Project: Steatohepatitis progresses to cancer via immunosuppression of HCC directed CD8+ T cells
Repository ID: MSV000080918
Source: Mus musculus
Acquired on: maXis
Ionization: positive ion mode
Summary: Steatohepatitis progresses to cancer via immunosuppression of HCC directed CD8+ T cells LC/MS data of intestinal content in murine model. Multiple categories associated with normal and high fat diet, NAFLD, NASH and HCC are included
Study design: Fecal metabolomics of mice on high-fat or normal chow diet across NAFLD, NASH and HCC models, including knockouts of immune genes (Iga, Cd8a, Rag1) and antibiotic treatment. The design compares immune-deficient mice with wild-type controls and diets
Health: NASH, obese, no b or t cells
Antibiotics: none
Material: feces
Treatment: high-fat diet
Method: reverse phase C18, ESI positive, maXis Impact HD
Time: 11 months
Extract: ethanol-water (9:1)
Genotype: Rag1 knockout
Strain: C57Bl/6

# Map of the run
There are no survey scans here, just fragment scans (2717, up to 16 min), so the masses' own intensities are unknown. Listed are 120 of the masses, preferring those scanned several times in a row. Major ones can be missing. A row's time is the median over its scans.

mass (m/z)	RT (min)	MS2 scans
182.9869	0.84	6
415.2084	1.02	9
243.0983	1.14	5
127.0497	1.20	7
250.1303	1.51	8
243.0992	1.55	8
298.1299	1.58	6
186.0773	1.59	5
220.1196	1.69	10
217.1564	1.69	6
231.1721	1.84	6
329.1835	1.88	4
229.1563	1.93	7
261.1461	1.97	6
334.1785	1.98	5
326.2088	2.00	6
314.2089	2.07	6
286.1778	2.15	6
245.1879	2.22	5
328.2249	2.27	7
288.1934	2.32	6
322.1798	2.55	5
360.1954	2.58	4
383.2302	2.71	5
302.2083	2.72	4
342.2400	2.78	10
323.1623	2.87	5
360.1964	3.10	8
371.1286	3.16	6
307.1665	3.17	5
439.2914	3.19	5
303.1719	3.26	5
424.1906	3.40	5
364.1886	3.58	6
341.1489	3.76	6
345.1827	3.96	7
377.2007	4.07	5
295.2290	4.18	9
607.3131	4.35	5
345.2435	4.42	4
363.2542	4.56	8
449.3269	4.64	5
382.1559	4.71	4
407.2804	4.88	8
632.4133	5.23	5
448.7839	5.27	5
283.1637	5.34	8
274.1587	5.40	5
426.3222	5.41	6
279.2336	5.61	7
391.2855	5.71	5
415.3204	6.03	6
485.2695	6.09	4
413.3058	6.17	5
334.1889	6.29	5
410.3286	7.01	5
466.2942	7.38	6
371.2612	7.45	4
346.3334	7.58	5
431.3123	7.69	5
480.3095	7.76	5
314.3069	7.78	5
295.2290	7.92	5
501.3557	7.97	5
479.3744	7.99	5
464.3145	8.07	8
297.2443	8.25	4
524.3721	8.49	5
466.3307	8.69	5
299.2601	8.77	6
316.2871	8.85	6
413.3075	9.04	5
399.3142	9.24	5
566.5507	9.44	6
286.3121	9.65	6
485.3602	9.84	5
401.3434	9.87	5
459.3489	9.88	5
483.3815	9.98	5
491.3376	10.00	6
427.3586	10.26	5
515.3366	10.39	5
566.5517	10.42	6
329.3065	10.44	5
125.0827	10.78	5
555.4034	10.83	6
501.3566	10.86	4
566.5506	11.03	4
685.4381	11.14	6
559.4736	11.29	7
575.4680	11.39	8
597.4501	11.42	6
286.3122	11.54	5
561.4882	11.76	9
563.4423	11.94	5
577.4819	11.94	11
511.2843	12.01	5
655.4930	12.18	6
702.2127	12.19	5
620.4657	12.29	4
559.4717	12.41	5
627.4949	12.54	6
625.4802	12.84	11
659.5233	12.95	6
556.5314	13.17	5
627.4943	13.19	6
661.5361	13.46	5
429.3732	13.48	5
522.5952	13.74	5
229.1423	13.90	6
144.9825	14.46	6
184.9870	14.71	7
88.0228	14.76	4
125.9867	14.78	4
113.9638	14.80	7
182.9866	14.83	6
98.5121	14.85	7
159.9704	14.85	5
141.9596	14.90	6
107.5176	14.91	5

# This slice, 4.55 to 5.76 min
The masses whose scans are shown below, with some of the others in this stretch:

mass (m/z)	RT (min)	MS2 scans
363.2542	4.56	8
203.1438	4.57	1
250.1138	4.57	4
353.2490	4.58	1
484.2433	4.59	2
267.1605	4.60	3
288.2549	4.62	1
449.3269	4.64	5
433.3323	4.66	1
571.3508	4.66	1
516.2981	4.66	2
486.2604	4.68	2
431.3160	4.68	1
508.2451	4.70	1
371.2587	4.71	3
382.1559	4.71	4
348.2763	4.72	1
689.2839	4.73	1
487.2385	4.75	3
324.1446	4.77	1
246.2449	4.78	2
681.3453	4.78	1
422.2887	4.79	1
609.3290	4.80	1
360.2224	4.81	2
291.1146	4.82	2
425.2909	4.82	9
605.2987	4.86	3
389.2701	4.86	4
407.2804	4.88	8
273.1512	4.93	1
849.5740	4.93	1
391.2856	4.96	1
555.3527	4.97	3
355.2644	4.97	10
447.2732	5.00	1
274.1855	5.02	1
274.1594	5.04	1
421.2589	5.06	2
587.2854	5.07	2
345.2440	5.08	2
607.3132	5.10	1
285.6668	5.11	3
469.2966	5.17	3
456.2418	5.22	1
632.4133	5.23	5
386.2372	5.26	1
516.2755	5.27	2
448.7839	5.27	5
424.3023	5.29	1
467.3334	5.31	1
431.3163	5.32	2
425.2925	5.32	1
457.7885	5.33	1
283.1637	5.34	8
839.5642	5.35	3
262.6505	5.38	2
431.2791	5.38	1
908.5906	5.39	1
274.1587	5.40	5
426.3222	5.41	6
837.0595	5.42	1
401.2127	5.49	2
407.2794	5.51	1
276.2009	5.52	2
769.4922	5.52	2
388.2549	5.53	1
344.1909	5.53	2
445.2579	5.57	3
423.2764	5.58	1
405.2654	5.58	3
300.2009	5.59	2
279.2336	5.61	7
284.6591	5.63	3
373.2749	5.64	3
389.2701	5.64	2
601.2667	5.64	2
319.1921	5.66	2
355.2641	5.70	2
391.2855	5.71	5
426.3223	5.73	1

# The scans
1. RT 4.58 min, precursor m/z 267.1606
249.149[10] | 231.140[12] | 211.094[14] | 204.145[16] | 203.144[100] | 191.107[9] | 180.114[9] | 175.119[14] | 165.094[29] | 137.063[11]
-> C15H23O4+; most likely C15H22O4 as [M+H]+. No structure assigned. Confidence 0.88.
Peak formulas, by exact mass: m/z 191.107 C12H15O2+ loss of C3H8O2 | m/z 203.144 C14H19O+ loss of CH2O2 + H2O | m/z 211.094 C11H15O4+ loss of C4H8 | m/z 249.149 C15H21O3+ loss of H2O

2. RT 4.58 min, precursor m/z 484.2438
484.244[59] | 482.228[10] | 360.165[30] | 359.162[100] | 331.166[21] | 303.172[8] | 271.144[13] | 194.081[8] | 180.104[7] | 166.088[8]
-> Best ion formula, uncertain: C26H34N3O6+. Confidence 0.66.
Peak formulas, by exact mass: m/z 166.088 C9H12NO2+ | m/z 180.104 C10H14NO2+ | m/z 194.081 C10H12NO3+ | m/z 271.144 C16H19N2O2+ | m/z 484.244 precursor

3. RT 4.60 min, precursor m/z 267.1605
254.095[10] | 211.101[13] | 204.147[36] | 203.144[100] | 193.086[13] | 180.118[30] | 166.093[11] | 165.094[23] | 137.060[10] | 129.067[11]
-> The ion is C15H23O4+. A better scan would help confirm this.

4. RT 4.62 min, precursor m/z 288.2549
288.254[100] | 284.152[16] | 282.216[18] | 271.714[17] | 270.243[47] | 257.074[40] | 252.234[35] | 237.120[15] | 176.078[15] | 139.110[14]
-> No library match. No confident formula. Precursor loses H2O to 270.243, 2 H2O to 252.234.

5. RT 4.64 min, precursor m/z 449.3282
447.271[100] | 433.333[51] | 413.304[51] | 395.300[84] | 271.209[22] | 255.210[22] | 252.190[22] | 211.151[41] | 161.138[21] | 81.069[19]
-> The ion is C27H45O5+. A better scan would help confirm this. Much of the strong signal is not assigned to this ion.

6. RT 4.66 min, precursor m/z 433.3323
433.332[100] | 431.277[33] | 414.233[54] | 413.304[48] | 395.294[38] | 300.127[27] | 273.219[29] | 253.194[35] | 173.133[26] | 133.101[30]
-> Best ion formula, uncertain: C27H45O4+.

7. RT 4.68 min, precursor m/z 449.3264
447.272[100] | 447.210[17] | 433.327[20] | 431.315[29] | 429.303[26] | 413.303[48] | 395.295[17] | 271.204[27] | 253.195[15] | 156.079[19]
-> Best ion formula, uncertain: C27H45O5+. Confidence 0.80.
Peak formulas, by exact mass: m/z 271.204 C19H27O+ | m/z 395.295 C27H39O2+ loss of 3 H2O | m/z 413.303 C27H41O3+ loss of 2 H2O | m/z 431.315 C27H43O4+ loss of H2O

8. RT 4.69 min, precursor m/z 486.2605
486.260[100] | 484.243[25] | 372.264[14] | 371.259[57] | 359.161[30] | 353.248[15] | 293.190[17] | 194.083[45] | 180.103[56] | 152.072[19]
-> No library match. Candidate ion formulas, none certain: C24H41NO7P+, score 0.31.

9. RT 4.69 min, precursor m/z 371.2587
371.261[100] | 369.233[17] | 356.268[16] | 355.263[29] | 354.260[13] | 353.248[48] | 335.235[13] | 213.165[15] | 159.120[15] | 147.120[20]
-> The ion is C24H35O3+. Possibly formed in the source.

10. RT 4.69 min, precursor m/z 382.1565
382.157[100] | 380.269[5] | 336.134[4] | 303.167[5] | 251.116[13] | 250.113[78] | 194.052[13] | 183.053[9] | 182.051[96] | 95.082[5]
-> Best ion formula, uncertain: C16H24N5O4S+. A better scan would help confirm this. Confidence 0.72.
Structure candidates for C16H23N5O4S [M+H]+, most likely first: CSc1nc(NCC=C(C)C)c2ncn(C3OC(CO)C(O)C3O)c2n1: 0.24 | C=C(C)CCNc1nc(SC)nc2c1ncn2C1OC(CO)C(O)C1O: 0.05 | CSc1nc2c(NCC=C(C)C)ncnc2n1C1OC(CO)C(O)C1O: 0.04 | not listed: 0.67
Peak formulas, by exact mass: m/z 250.113 C11H16N5S+ | m/z 382.157 precursor

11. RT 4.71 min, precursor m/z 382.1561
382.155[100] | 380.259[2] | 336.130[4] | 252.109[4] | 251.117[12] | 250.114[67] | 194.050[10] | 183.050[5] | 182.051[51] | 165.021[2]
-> Best ion formula, uncertain: C16H24N5O4S+. A better scan would help confirm this. Confidence 0.73.
Structure candidates for C16H23N5O4S [M+H]+, most likely first: CSc1nc(NCC=C(C)C)c2ncn(C3OC(CO)C(O)C3O)c2n1: 0.27 | C=C(C)CCNc1nc(SC)nc2c1ncn2C1OC(CO)C(O)C1O: 0.05 | not listed: 0.68
Peak formulas, by exact mass: m/z 183.050 C6H7N4O3+ | m/z 250.114 C11H16N5S+ | m/z 252.109 C10H14N5O3+ | m/z 382.155 precursor

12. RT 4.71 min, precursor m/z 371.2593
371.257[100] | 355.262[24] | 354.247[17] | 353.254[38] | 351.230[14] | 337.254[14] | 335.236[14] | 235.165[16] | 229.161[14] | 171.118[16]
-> Best ion formula, uncertain: C24H35O3+. Possibly formed in the source. Confidence 0.87.
Peak formulas, by exact mass: m/z 171.118 C13H15+ | m/z 229.161 C16H21O+ | m/z 335.236 C24H31O+ loss of 2 H2O | m/z 371.257 precursor

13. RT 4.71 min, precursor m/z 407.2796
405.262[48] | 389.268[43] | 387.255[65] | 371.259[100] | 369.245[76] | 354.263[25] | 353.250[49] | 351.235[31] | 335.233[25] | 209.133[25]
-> C24H39O5+; most likely C24H38O5 as [M+H]+. No structure assigned.

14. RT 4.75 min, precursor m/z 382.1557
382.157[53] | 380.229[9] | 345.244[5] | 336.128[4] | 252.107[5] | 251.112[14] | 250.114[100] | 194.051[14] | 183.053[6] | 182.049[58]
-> [M+H]+ of C16H23N5O4S, probably CSc1nc(NCC=C(C)C)c2ncn(C3OC(CO)C(O)C3O)c2n1. Confidence 0.71. Likely class: Purine nucleosides.
Structure candidates for C16H23N5O4S [M+H]+, most likely first: CSc1nc(NCC=C(C)C)c2ncn(C3OC(CO)C(O)C3O)c2n1: 0.71 | not listed: 0.29
Peak formulas, by exact mass: m/z 250.114 C11H16N5S+ (piece *n1cnc2c(NCC=C(C)C)nc(SC)nc21) | m/z 382.157 precursor

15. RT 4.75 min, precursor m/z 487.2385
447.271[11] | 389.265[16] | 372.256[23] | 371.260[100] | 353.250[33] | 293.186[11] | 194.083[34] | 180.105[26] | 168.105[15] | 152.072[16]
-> Best ion formula, uncertain: C24H39O8S+. A better scan would help confirm this. Confidence 0.75.
Structure candidates for C24H38O8S [M+H]+, most likely first: CC(CCC(=O)O)C1CCC2C3C(OS(=O)(=O)O)CC4CC(=O)CCC4(C)C3CC(O)C12C: 0.18 | not listed: 0.82
Peak formulas, by exact mass: m/z 371.260 C21H39O3S+ | m/z 389.265 C24H37O4+ loss of H2O4S

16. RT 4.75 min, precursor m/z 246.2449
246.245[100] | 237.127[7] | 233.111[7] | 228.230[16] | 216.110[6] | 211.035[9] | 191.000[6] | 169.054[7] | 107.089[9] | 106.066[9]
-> Best ion formula, uncertain: C14H32NO2+. A better scan would help confirm this.

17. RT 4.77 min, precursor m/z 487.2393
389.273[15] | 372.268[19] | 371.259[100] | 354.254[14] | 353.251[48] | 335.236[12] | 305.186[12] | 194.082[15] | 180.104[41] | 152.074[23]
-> Best ion formula, uncertain: C24H39O8S+. Confidence 0.78. Likely class: Steroids and steroid derivatives. A better scan would help confirm this.
Structure candidates for C24H38O8S [M+H]+, most likely first: CC(CCC(=O)O)C1CCC2C3C(OS(=O)(=O)O)CC4CC(=O)CCC4(C)C3CC(O)C12C: 0.25 | not listed: 0.75
Peak formulas, by exact mass: m/z 371.259 C21H39O3S+

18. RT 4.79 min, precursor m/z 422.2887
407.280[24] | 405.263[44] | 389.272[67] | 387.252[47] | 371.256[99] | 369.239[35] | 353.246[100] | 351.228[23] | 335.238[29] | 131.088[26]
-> Best ion formula, uncertain: C24H40NO5+.

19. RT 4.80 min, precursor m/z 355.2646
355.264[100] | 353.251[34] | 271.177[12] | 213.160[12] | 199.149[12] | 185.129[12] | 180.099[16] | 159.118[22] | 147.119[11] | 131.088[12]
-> The ion is C24H35O2+. A better scan would help confirm this.

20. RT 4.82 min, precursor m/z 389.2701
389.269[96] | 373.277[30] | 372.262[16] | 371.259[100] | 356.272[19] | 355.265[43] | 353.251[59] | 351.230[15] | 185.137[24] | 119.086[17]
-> Appears at about the same time as scan 13, and the two masses fit one molecule, C24H38O5, as [M+H]+ there and [M+H-H2O]+ here. That would make the ion C24H37O4+.

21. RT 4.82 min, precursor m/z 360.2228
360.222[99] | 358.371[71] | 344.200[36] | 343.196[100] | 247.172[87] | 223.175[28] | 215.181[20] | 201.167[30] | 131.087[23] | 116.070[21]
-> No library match. No confident formula. Precursor loses NH3 to 343.196. Small ions: 116.070 C5H10NO2+.

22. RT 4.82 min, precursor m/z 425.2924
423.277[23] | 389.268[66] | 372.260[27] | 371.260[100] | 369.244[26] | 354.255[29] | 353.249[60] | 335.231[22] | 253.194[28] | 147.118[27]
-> Best ion formula, uncertain: C24H41O6+. Confidence 0.75. Likely class: Steroids and steroid derivatives.
Peak formulas, by exact mass: m/z 147.118 C11H15+ | m/z 353.249 C24H33O2+ | m/z 371.260 C24H35O3+ loss of 3 H2O | m/z 389.268 C24H37O4+ loss of 2 H2O

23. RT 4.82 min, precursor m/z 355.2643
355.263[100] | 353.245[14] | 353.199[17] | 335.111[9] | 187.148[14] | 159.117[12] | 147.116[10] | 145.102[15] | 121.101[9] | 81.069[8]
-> The ion is C24H35O2+. A better scan would help confirm this.

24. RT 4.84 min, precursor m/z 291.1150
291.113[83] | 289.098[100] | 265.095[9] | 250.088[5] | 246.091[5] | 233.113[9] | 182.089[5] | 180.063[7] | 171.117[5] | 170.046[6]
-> Best ion formula, uncertain: C18H15N2O2+. A better scan would help confirm this.

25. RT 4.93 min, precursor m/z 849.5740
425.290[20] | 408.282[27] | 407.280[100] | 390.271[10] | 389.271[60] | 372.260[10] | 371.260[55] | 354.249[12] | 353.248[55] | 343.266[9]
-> Best ion formula, uncertain: C48H81O12+. Confidence 0.82. Likely class: Steroids and steroid derivatives.
Peak formulas, by exact mass: m/z 343.266 C23H35O2+ | m/z 353.248 C24H33O2+ | m/z 371.260 C24H35O3+ | m/z 389.271 C24H37O4+ | m/z 407.280 C24H39O5+ | m/z 425.290 C24H41O6+

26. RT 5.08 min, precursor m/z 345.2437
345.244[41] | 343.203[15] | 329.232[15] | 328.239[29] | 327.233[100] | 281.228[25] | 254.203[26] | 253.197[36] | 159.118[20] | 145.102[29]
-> Best ion formula, uncertain: C22H33O3+. Confidence 0.86.
Peak formulas, by exact mass: m/z 145.102 C11H13+ | m/z 159.118 C12H15+ | m/z 253.197 C19H25+ loss of C3H8O3 | m/z 281.228 C21H29+ loss of CH2O2 + H2O | m/z 327.233 C22H31O2+ loss of H2O | m/z 345.244 precursor

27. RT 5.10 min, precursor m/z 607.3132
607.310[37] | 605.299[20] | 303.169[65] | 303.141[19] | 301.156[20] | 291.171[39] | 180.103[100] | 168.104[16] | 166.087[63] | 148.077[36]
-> C33H43N4O7+; most likely C33H42N4O7 as [M+H]+. No structure assigned. Confidence 0.91. Likely class: Tetrapyrroles and derivatives.
Peak formulas, by exact mass: m/z 148.077 C9H10NO+ | m/z 166.087 C9H12NO2+ | m/z 180.103 C10H14NO2+ | m/z 607.310 precursor

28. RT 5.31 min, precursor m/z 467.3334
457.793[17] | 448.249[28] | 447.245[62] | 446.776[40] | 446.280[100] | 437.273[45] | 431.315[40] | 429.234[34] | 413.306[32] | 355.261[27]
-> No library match. No confident formula. Precursor loses 2 H2O to 431.315.

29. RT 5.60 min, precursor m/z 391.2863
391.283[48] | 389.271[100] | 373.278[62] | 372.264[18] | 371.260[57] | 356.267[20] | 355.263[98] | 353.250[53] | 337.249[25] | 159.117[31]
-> The ion is C24H39O4+.

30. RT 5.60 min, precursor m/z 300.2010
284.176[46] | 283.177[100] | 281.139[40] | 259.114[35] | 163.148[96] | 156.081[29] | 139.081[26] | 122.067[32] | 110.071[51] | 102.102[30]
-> Best ion formula, uncertain: C16H30NO2S+. A better scan would help confirm this.

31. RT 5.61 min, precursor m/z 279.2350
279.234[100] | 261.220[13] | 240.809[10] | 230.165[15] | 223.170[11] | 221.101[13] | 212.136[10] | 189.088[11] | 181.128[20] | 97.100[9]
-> Best ion formula, uncertain: C18H31O2+. A better scan would help confirm this.

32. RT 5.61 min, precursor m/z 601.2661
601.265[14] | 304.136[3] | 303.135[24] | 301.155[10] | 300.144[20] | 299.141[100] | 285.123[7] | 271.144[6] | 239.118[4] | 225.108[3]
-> The ion is C33H37N4O7+. Confidence 0.95. Likely class: Tetrapyrroles and derivatives.
Peak formulas, by exact mass: m/z 271.144 C16H19N2O2+ | m/z 285.123 C16H17N2O3+ | m/z 301.155 C17H21N2O3+ | m/z 601.265 precursor

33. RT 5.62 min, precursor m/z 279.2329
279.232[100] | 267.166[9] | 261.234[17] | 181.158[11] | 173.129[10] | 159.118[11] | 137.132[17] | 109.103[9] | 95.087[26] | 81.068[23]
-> Best ion formula, uncertain: C18H31O2+.

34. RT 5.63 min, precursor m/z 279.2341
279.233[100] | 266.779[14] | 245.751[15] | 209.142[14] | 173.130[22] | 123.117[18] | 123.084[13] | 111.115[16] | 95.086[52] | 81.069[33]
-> The ion is C18H31O2+. A better scan would help confirm this.

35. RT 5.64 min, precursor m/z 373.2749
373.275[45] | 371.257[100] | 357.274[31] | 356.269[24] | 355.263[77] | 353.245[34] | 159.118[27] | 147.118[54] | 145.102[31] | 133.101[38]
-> Best ion formula, uncertain: C24H37O3+.

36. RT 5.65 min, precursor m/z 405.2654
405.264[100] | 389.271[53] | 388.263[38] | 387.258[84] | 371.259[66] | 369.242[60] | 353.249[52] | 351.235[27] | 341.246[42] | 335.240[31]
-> The ion is C24H37O5+.

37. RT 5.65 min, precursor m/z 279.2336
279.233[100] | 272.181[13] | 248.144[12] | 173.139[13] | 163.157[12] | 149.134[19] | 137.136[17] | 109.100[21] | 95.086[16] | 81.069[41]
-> Best ion formula, uncertain: C18H31O2+.

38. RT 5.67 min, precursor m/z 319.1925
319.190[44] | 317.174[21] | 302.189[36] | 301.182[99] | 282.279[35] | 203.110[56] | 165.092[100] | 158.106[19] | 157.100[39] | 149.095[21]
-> The ion is C19H27O4+. A better scan would help confirm this.

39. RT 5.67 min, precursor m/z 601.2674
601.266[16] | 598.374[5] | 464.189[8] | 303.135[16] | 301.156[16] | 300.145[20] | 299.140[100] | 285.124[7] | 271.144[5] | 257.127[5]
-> C33H37N4O7+; most likely C33H36N4O7 as [M+H]+. No structure assigned. Confidence 0.90. Likely class: Tetrapyrroles and derivatives.
Peak formulas, by exact mass: m/z 257.127 C15H17N2O2+ | m/z 271.144 C16H19N2O2+ | m/z 464.189 C30H26NO4+ | m/z 601.266 precursor

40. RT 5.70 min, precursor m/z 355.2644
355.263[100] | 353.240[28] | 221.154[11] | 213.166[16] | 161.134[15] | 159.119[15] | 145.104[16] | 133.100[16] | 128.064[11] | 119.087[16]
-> Best ion formula, uncertain: C24H35O2+. Possibly formed in the source.

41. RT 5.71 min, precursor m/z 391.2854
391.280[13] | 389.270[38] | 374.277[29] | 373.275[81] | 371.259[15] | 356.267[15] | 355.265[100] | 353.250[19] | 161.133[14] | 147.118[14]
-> The ion is C24H39O4+. Confidence 1.00. Likely class: Steroids and steroid derivatives.
Structure candidates, most likely first: 3beta-Hydroxy-11-oxo-5beta-cholan-24-oic Acid, CC(CCC(=O)O)C1CCC2C3CCC4CC(O)CCC4(C)C3C(=O)CC12C as [M+H]+: 0.06 | cholic acid, CC(CCC(=O)O)C1CCC2C3C(O)CC4CC(O)CCC4(C)C3CC(O)C12C as [M+H-H2O]+: 0.04 | 3a,7k-chenodeoxy-cholic-acid, CC(CCC(=O)O)C1CCC2C3C(=O)CC4CC(O)CCC4(C)C3CCC12C as [M+H]+: 0.04 | not listed: 0.86
Peak formulas, by exact mass: m/z 147.118 C11H15+ | m/z 161.133 C12H17+ | m/z 355.265 C24H35O2+ loss of 2 H2O | m/z 373.275 C24H37O3+ loss of H2O | m/z 391.280 precursor

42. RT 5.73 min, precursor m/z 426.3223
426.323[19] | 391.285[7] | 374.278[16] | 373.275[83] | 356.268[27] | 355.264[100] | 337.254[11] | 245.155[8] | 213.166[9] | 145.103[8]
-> Neutral formula C24H40O5 ([M+NH4]+); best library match cholic acid, SMILES C1CC(O)CC2CC(O)C3C(CC(O)C4(C)C(C(C)CCC(=O)O)CCC34)C12C. Class: Lipids and lipid-like molecules > Steroids and steroid derivatives.
Peak formulas, by exact mass: m/z 337.254 C24H33O+ | m/z 355.264 C24H35O2+ | m/z 373.275 C24H37O3+ loss of 2 H2O + NH3 | m/z 391.285 C24H39O4+ loss of H2O + NH3 | m/z 426.323 precursor

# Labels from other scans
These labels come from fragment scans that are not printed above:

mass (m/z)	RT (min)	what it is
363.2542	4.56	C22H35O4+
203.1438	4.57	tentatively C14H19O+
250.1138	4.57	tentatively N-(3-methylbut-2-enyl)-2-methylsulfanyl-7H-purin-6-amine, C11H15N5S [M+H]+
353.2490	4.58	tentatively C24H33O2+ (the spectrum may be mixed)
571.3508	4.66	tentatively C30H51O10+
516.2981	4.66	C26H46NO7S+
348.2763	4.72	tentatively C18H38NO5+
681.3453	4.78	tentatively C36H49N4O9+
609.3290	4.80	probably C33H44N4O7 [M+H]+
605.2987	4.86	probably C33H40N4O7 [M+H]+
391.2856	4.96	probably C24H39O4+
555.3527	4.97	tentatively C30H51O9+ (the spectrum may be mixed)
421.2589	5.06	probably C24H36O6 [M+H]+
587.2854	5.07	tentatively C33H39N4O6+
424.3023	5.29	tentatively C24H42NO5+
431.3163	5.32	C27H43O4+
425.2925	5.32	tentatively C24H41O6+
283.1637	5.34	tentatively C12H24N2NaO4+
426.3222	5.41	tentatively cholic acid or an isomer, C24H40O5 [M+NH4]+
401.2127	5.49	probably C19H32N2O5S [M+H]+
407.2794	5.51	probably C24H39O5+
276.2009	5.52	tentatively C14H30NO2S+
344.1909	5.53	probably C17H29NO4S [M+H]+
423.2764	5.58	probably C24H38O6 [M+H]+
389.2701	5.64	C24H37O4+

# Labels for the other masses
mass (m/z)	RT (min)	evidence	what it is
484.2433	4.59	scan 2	tentatively C26H34N3O6+
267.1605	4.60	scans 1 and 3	probably C15H22O4 [M+H]+
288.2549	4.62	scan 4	unknown
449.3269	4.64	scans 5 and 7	probably C27H45O5+ (the spectrum may be mixed)
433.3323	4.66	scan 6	tentatively C27H45O4+
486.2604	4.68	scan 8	unknown
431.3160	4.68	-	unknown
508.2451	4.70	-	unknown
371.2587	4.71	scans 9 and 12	probably C24H35O3+
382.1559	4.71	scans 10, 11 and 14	likely CSc1nc(NCC=C(C)C)c2ncn(C3OC(CO)C(O)C3O)c2n1, C16H23N5O4S [M+H]+
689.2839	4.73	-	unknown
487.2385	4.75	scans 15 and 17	tentatively C24H39O8S+
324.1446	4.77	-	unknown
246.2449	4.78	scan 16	tentatively C14H32NO2+
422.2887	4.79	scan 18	tentatively C24H40NO5+
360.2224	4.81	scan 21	unknown
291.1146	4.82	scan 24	tentatively C18H15N2O2+
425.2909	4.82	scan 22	tentatively C24H41O6+
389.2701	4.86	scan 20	probably C24H37O4+
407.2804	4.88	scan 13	probably C24H38O5 [M+H]+
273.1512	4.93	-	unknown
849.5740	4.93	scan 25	tentatively C48H81O12+
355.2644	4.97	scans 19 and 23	probably C24H35O2+
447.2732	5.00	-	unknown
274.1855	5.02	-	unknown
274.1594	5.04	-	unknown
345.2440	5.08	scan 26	tentatively C22H33O3+
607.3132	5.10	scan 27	probably C33H42N4O7 [M+H]+
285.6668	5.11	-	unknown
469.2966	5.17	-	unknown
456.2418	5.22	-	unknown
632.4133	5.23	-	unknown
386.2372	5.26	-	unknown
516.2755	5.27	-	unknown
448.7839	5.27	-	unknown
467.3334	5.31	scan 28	unknown
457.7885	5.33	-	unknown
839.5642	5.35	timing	probably [2M+Na]+ of the molecule that gives 426.3222 (tentatively cholic acid or an isomer)
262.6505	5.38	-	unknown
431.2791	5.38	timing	probably [M+Na]+ of the molecule that gives 426.3222 (tentatively cholic acid or an isomer)
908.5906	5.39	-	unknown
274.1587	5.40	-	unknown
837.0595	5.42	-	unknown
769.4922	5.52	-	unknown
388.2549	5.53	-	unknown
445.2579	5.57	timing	probably [M+Na]+ of the molecule that gives 423.2764 (C24H38O6)
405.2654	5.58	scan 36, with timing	probably [M+H-H2O]+ of the molecule that gives 423.2764 (C24H38O6)
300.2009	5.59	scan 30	tentatively C16H30NO2S+
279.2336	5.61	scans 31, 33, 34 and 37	tentatively C18H31O2+
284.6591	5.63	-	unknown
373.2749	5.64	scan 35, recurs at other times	tentatively C24H37O3+ (perhaps background, or a peak's tail)
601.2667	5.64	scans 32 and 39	probably C33H36N4O7 [M+H]+
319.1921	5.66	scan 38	probably C19H27O4+
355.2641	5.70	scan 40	tentatively C24H35O2+
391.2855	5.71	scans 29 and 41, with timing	probably [M+H-H2O]+ of the molecule that gives 426.3223 (putatively cholic acid)
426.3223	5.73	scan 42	putatively cholic acid, C24H40O5 [M+NH4]+

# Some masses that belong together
- At 5.41 min, 3 masses probably come from one molecule, tentatively cholic acid or an isomer (C24H40O5): 426.3222 [M+NH4]+, 431.2791 [M+Na]+ and 839.5642 [2M+Na]+.
- At 5.58 min, 3 masses probably come from one molecule, C24H38O6: 423.2764 [M+H]+, 445.2579 [M+Na]+ and 405.2654 [M+H-H2O]+.
- At 5.73 min, 2 masses probably come from one molecule, putatively cholic acid (C24H40O5): 426.3223 [M+NH4]+ and 391.2855 [M+H-H2O]+.